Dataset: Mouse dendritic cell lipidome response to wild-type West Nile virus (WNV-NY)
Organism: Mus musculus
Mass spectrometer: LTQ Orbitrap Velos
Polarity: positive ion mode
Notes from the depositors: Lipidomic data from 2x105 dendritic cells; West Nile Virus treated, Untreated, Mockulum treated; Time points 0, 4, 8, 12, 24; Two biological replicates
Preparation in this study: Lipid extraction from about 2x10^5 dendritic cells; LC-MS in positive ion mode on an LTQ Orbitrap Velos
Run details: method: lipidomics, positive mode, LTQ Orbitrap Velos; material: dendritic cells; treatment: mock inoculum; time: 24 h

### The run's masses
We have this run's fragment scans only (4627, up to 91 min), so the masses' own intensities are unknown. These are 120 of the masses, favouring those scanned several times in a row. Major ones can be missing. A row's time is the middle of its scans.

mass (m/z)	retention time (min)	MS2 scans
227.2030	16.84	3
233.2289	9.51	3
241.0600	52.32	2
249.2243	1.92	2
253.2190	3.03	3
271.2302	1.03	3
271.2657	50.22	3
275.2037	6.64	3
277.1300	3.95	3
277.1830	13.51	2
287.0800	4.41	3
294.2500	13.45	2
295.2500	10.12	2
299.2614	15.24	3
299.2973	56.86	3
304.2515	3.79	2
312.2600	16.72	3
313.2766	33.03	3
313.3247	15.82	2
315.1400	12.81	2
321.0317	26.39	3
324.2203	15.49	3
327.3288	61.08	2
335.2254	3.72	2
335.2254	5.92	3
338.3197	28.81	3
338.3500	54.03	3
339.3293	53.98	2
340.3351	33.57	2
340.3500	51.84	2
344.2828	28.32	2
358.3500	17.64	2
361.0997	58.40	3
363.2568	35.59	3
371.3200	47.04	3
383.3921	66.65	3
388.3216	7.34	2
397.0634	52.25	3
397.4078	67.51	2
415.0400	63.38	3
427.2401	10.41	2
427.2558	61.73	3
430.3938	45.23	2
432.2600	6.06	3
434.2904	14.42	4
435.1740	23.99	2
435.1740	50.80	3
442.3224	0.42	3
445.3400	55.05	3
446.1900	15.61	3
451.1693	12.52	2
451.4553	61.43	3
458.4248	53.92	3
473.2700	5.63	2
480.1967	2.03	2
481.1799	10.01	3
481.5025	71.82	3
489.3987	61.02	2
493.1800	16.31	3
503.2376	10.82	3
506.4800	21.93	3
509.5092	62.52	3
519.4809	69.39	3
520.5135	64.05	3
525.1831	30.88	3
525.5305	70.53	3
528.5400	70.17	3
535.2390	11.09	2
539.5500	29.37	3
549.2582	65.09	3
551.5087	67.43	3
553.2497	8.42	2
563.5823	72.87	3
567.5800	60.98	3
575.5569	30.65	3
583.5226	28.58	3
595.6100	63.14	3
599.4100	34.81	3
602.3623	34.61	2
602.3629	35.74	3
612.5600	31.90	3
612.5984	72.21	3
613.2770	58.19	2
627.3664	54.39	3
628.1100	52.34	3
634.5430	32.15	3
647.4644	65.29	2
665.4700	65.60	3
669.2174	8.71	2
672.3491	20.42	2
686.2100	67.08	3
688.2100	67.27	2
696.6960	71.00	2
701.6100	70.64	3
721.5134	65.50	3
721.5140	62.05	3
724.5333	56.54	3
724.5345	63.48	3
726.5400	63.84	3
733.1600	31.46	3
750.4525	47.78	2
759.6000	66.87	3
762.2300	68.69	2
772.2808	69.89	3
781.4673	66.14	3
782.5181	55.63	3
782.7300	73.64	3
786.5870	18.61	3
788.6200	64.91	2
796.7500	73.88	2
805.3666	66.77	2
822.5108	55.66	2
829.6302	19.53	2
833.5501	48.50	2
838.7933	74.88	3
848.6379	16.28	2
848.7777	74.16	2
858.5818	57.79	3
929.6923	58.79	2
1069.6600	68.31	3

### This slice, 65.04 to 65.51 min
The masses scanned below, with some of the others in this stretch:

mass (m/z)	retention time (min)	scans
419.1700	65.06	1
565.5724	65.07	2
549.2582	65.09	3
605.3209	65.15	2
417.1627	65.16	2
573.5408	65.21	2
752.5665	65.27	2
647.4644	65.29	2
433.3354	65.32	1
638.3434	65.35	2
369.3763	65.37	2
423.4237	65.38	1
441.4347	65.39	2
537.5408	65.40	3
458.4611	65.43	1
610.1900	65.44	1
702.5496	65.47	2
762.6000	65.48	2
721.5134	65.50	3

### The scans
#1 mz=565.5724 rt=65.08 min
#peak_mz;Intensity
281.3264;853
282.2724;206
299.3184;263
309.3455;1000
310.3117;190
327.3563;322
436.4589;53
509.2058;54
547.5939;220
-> Composition C36H73N2O2+; not identified further. A better scan would help confirm this. Some main peaks are unassigned, so the spectrum may be mixed.

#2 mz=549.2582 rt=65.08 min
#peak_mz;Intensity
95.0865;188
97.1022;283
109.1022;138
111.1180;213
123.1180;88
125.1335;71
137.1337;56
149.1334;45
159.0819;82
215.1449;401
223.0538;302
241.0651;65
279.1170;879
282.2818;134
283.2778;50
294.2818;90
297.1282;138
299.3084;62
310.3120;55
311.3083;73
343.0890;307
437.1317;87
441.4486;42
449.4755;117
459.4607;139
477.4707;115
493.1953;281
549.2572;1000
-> Likely formula C29H42O6P2 ([M+H]+, ion C29H43O6P2+).
Peaks:
m/z 549.2572 precursor
m/z 493.1953 C25H35O6P2+ loss of C4H8
m/z 437.1317 C21H27O6P2+
m/z 343.0890 C15H21O5P2+
m/z 279.1170 C15H20O3P+
m/z 223.0538 C11H12O3P+
m/z 215.1449 C15H19O+
m/z 159.0819 C11H11O+
m/z 149.1334 C11H17+
m/z 137.1337 C10H17+
m/z 125.1335 C9H17+
m/z 123.1180 C9H15+
m/z 111.1180 C8H15+
m/z 109.1022 C8H13+
m/z 97.1022 C7H13+
m/z 95.0865 C7H11+
Ranked candidates for C29H42O6P2 [M+H]+:
CC(C)(C)c1ccc(OP2OCC3(CO2)COP(Oc2ccc(C(C)(C)C)cc2C(C)(C)C)OC3)cc1 29%
CC(C)(C)c1ccc(OP2OCC3(COP(Oc4ccccc4C(C)(C)C)OC3)CO2)c(C(C)(C)C)c1 15%
other 56%

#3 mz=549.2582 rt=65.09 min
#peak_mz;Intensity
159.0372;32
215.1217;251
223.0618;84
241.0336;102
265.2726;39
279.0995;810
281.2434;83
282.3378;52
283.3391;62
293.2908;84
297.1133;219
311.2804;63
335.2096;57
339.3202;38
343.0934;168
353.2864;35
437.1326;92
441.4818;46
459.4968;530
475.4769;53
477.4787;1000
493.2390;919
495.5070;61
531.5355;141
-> Tentative composition C29H43O6P2+. A better scan would help confirm this. Some main peaks are unassigned, so the spectrum may be mixed.

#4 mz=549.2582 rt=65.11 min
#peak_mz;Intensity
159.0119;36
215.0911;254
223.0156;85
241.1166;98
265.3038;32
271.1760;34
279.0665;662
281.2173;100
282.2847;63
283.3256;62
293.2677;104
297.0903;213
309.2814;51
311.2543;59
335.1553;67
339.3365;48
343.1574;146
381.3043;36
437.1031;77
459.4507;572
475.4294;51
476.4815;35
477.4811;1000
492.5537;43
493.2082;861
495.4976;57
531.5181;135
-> Tentative composition C29H43O6P2+. A better scan would help confirm this.

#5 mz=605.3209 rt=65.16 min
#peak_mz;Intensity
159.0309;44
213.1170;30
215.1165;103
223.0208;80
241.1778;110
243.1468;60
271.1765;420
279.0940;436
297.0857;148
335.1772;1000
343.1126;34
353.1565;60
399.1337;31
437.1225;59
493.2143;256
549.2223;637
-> Likely Bis (2,4-di-tert-butylphenyl) pentaerythritol diphosphite, CC(C)(C)c1ccc(OP2OCC3(CO2)COP(Oc2ccc(C(C)(C)C)cc2C(C)(C)C)OC3)c(C(C)(C)C)c1 (C33H50O6P2, [M+H]+). A better scan would help confirm this.
Peaks:
m/z 335.1772 C12H33O6P2+
m/z 279.0940 C11H21O4P2+
Ranked candidates for C33H50O6P2 [M+H]+:
Bis (2,4-di-tert-butylphenyl) pentaerythritol diphosphite, CC(C)(C)c1ccc(OP2OCC3(CO2)COP(Oc2ccc(C(C)(C)C)cc2C(C)(C)C)OC3)c(C(C)(C)C)c1 73%
other 27%

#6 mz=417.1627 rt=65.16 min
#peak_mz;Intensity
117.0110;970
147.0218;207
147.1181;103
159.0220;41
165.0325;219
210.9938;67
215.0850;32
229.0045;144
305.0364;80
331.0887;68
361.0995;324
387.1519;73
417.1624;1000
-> [M+H]+ of C19H30O6P2; a weak lead is CC(C)(C)c1ccc(OP2OCC3(COP(O)OC3)CO2)c(C(C)(C)C)c1 or something close to it.
Peaks:
m/z 417.1624 precursor
m/z 387.1519 C18H29O5P2+ loss of CH2O
m/z 361.0995 C15H23O6P2+ loss of C4H8
m/z 331.0887 C14H21O5P2+ loss of C5H10O
m/z 305.0364 C11H15O6P2+
m/z 229.0045 C5H11O6P2+
m/z 210.9938 C5H9O5P2+
m/z 159.0220 C6H8O3P+
m/z 147.1181 C11H15+
m/z 147.0218 C5H8O3P+
Ranked candidates for C19H30O6P2 [M+H]+:
CC(C)(C)c1ccc(OP2OCC3(COP(O)OC3)CO2)c(C(C)(C)C)c1 35%
CC(C)(C)c1cccc(C(C)(C)C)c1OP1OCC2(COP(O)OC2)CO1 (in silico) 3%
other 62%

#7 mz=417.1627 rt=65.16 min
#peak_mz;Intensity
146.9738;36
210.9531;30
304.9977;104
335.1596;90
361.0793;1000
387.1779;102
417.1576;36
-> Composition C19H31O6P2+; not identified further. A better scan would help confirm this. Some main peaks are unassigned, so the spectrum may be mixed.

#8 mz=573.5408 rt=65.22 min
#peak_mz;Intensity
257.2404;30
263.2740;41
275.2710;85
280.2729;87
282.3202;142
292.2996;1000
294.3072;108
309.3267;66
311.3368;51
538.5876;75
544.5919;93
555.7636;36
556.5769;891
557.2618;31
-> Composition C37H69N2O2+; not identified further. A better scan would help confirm this.

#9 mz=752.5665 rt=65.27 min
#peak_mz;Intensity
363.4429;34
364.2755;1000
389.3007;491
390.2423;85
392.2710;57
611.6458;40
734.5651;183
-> Tentative composition C43H79NO7P+.

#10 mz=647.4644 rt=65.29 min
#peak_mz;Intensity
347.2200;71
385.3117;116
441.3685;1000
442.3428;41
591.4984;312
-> [M+H]+ of C42H63O3P; best candidate, uncertain: Irgafos 168, CC(C)(C)c1ccc(OP(Oc2ccc(C(C)(C)C)cc2C(C)(C)C)Oc2ccc(C(C)(C)C)cc2C(C)(C)C)c(C(C)(C)C)c1. A better scan would help confirm this.
Ranked candidates for C42H63O3P [M+H]+:
Irgafos 168, CC(C)(C)c1ccc(OP(Oc2ccc(C(C)(C)C)cc2C(C)(C)C)Oc2ccc(C(C)(C)C)cc2C(C)(C)C)c(C(C)(C)C)c1 53%
tris(3,5-ditert-butylphenyl) phosphite, CC(C)(C)c1cc(OP(Oc2cc(C(C)(C)C)cc(C(C)(C)C)c2)Oc2cc(C(C)(C)C)cc(C(C)(C)C)c2)cc(C(C)(C)C)c1 3%
other 44%

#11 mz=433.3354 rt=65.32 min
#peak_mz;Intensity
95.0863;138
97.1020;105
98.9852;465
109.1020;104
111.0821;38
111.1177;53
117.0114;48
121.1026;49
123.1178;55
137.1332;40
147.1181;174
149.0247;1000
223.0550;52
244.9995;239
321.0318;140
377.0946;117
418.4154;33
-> Fragments with one fitting formula: 147.1181 C11H15+, 123.1178 C9H15+, 111.1177 C8H15+, 109.1020 C8H13+, 97.1020 C7H13+, 95.0863 C7H11+.

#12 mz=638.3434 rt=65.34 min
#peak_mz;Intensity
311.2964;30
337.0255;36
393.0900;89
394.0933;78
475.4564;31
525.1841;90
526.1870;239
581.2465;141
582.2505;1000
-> Tentative composition C33H54NO7P2+. Another ion of the same compound would help confirm this. Some main peaks are unassigned, so the spectrum may be mixed.

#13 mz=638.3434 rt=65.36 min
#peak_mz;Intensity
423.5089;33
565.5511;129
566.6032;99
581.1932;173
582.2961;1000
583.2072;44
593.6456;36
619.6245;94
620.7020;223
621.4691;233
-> Tentative composition C33H54NO7P2+. Another ion of the same compound would help confirm this. Some main peaks are unassigned, so the spectrum may be mixed.

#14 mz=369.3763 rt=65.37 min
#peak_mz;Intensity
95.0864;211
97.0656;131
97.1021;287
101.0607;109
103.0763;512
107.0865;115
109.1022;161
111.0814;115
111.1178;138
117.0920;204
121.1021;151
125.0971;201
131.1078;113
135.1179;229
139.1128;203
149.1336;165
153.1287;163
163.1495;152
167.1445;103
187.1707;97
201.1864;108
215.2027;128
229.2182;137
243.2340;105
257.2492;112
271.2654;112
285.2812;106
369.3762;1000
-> Tentative composition C24H49O2+.
Peaks:
m/z 369.3762 precursor
m/z 285.2812 C18H37O2+ loss of C6H12
m/z 271.2654 C17H35O2+ loss of C7H14
m/z 257.2492 C16H33O2+
m/z 243.2340 C15H31O2+
m/z 229.2182 C14H29O2+
m/z 215.2027 C13H27O2+
m/z 201.1864 C12H25O2+
m/z 187.1707 C11H23O2+
m/z 167.1445 C11H19O+
m/z 163.1495 C12H19+
m/z 153.1287 C10H17O+
m/z 149.1336 C11H17+
m/z 139.1128 C9H15O+
m/z 135.1179 C10H15+
m/z 131.1078 C7H15O2+
m/z 125.0971 C8H13O+
m/z 121.1021 C9H13+
m/z 117.0920 C6H13O2+
m/z 111.1178 C8H15+
m/z 111.0814 C7H11O+
m/z 109.1022 C8H13+
m/z 107.0865 C8H11+
m/z 103.0763 C5H11O2+
m/z 101.0607 C5H9O2+
m/z 97.1021 C7H13+
m/z 97.0656 C6H9O+
m/z 95.0864 C7H11+

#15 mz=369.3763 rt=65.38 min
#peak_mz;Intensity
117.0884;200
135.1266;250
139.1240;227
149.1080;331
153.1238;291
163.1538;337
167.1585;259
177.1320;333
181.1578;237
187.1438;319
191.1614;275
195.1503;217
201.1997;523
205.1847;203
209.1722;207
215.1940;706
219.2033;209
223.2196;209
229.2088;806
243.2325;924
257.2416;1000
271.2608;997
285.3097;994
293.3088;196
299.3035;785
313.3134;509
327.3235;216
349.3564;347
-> Tentative composition C24H49O2+. A better scan would help confirm this. Some main peaks are unassigned, so the spectrum may be mixed.

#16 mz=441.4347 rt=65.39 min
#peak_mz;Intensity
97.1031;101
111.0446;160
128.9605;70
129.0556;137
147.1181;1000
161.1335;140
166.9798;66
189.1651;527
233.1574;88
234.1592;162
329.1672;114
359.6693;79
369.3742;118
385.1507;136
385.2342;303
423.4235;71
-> Tentative composition C28H57O3+.
Peaks:
m/z 423.4235 C28H55O2+ loss of H2O
m/z 189.1651 C14H21+
m/z 161.1335 C12H17+
m/z 147.1181 C11H15+

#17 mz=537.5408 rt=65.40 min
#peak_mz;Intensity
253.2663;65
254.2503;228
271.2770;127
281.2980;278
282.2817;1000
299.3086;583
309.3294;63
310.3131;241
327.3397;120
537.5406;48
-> Likely formula C34H68N2O2 ([M+H]+, ion C34H69N2O2+).
Peaks:
m/z 537.5406 precursor
m/z 327.3397 C20H43N2O+
m/z 310.3131 C20H40NO+
m/z 309.3294 C20H41N2+
m/z 299.3086 C18H39N2O+
m/z 282.2817 C18H36NO+
m/z 281.2980 C18H37N2+
m/z 271.2770 C16H35N2O+
m/z 254.2503 C16H32NO+
m/z 253.2663 C16H33N2+

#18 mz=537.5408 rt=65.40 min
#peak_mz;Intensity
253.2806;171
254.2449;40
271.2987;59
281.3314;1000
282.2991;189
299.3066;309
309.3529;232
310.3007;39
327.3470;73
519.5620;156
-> Composition C34H69N2O2+; not identified further. A better scan would help confirm this. Some main peaks are unassigned, so the spectrum may be mixed.

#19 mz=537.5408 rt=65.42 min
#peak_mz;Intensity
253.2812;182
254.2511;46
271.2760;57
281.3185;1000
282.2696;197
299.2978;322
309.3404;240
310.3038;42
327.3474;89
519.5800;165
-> Composition C34H69N2O2+; not identified further. A better scan would help confirm this.

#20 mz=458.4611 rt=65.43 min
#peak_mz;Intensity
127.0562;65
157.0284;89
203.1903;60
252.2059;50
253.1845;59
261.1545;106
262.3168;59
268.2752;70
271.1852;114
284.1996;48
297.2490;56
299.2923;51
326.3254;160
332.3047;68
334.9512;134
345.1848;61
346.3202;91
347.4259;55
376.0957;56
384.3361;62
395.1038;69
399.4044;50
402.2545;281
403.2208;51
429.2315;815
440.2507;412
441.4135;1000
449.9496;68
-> Tentative composition C28H60NO3+.

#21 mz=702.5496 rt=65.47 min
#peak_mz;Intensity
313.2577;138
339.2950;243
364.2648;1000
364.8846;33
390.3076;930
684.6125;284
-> Likely formula C39H76NO7P ([M+H]+, ion C39H77NO7P+).

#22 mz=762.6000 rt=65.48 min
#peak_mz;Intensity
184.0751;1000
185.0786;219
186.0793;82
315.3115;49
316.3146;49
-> Probably PC 34:1, C42H82NO8P, as [M+H]+. What was isolated is the M+2 isotope of that ion.

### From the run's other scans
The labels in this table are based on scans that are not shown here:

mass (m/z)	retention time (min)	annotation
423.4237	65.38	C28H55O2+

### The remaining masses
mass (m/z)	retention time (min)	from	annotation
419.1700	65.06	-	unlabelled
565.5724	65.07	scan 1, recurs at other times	probably C36H73N2O2+ (the spectrum may be mixed) (perhaps background, or a peak's tail)
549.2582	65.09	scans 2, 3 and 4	probably C29H42O6P2 [M+H]+
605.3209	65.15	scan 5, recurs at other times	likely Bis (2,4-di-tert-butylphenyl) pentaerythritol diphosphite, C33H50O6P2 [M+H]+, usually a lab contaminant (perhaps background, or a peak's tail)
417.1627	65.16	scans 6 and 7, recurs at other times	tentatively CC(C)(C)c1ccc(OP2OCC3(COP(O)OC3)CO2)c(C(C)(C)C)c1 or an isomer, C19H30O6P2 [M+H]+, usually a lab contaminant (perhaps background, or a peak's tail)
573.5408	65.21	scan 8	probably C37H69N2O2+
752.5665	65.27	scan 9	tentatively C43H79NO7P+
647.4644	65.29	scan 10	tentatively Irgafos 168, C42H63O3P [M+H]+, usually a lab contaminant
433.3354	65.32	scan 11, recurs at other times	unlabelled (perhaps background, or a peak's tail)
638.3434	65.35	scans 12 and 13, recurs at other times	tentatively C33H54NO7P2+ (the spectrum may be mixed) (perhaps background, or a peak's tail)
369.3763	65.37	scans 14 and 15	tentatively C24H49O2+
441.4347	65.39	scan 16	tentatively C28H57O3+
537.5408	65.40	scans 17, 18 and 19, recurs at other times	probably C34H68N2O2 [M+H]+ (perhaps background, or a peak's tail)
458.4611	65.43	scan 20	tentatively C28H60NO3+
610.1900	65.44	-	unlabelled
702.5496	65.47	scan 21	probably C39H76NO7P [M+H]+
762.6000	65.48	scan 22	perhaps an isotope peak of C42H83NO8P+
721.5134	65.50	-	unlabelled